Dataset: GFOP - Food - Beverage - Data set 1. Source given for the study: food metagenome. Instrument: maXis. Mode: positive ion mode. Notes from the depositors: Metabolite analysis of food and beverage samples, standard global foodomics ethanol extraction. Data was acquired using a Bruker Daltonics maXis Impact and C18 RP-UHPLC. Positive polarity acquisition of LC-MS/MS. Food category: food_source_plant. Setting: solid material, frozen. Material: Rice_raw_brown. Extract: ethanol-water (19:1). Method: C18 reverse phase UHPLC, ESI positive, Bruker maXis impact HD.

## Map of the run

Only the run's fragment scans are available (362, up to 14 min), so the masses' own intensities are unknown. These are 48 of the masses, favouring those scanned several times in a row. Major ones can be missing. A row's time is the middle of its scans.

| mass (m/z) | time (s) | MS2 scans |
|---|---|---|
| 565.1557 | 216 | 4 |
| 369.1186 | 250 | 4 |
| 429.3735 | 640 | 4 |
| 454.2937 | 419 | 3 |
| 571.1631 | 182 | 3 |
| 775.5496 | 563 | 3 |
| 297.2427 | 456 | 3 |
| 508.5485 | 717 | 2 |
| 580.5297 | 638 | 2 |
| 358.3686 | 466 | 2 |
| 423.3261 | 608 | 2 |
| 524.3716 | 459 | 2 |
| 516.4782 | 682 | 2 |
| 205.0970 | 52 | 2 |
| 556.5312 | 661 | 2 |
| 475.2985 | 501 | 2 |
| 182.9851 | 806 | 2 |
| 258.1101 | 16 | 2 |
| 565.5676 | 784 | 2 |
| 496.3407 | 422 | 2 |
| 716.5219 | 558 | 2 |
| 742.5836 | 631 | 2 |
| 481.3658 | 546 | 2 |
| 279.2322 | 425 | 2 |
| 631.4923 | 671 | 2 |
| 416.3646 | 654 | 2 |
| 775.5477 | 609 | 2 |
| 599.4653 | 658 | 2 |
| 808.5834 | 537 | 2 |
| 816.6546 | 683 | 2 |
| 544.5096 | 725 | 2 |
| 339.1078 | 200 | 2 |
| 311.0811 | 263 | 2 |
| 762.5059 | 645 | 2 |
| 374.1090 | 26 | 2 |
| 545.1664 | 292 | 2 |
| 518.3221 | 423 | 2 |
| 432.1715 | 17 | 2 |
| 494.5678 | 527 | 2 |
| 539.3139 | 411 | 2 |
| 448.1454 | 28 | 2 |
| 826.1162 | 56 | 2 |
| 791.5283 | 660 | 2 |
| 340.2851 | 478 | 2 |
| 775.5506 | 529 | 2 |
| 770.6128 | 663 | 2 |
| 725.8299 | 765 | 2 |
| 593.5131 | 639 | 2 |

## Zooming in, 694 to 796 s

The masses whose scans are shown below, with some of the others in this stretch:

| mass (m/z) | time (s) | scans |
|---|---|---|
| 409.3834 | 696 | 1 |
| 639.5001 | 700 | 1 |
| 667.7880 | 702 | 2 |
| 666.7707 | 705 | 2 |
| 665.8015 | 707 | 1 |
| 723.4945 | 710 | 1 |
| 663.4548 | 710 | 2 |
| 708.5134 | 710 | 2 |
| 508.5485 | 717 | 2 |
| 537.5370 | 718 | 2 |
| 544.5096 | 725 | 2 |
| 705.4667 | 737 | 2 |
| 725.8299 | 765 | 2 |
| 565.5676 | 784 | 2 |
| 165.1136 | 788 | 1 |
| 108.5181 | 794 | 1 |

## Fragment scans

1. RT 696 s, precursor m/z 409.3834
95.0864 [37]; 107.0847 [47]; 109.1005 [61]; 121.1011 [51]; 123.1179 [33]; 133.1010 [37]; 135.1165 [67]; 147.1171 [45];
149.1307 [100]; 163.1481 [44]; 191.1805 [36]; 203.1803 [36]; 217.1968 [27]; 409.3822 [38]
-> Assigned ions: 163.1481 C12H19+, 147.1171 C11H15+, 135.1165 C10H15+, 121.1011 C9H13+, 109.1005 C8H13+, 95.0864 C7H11+. Ion formula C30H49+; adduct and structure open. Estimated probability 1.00.

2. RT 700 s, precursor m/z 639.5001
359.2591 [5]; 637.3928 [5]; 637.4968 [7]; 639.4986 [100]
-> Tentative composition C41H67O5+.

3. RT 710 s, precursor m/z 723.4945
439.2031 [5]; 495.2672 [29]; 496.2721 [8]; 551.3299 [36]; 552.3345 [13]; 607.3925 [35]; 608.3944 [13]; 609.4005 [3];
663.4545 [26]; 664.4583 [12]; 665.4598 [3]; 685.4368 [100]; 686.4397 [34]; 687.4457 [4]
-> Ion formula C39H73NaO8P+; adduct and structure open. A better scan would help confirm this. Some main peaks are unassigned, so the spectrum may be mixed.

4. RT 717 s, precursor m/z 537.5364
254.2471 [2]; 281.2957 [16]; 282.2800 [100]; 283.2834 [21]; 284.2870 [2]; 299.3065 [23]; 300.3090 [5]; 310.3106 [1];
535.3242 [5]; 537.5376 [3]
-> Peaks explained: 299.3065 C18H39N2O+, 282.2800 C18H36NO+, 281.2957 C18H37N2+. [M+H]+ of C34H68N2O2; a weak lead is N-[2-(hexadecanoylamino)ethyl]hexadecanamide, CCCCCCCCCCCCCCCC(=O)NCCNC(=O)CCCCCCCCCCCCCCC or something close to it. Estimated probability 0.68. Class: Fatty Acyls.

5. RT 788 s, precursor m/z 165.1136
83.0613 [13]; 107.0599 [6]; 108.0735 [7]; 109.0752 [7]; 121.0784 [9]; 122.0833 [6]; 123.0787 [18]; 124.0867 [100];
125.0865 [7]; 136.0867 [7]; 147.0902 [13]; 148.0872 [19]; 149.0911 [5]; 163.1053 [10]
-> Mass differences fit NH3 to 148.0872. Tentative composition C8H13N4+. Estimated probability 0.81.

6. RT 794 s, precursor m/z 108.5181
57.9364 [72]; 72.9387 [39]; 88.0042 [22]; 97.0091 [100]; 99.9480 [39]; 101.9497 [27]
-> Reads as inorganic or metal-containing ion. A better scan would help confirm this. Estimated probability 0.78.

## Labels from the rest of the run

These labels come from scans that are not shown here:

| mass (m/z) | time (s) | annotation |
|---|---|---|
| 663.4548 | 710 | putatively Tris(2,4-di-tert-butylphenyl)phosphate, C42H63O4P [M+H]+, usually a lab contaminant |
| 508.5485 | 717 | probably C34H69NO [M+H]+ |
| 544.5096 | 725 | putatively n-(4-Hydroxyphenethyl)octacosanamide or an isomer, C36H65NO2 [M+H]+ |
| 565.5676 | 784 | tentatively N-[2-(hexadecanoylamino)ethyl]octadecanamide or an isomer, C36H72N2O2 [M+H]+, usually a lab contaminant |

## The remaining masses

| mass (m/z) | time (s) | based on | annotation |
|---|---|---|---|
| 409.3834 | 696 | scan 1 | C30H49+ |
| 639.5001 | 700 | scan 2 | tentatively C41H67O5+ |
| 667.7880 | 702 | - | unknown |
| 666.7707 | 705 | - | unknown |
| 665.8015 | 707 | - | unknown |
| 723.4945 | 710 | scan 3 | probably C39H73NaO8P+ (the spectrum may be mixed) |
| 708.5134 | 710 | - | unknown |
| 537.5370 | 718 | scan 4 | tentatively N-[2-(hexadecanoylamino)ethyl]hexadecanamide or an isomer, C34H68N2O2 [M+H]+, usually a lab contaminant |
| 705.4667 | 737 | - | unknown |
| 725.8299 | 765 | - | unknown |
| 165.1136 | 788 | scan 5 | tentatively C8H13N4+ |
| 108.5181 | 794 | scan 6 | probably an inorganic or metal-containing ion |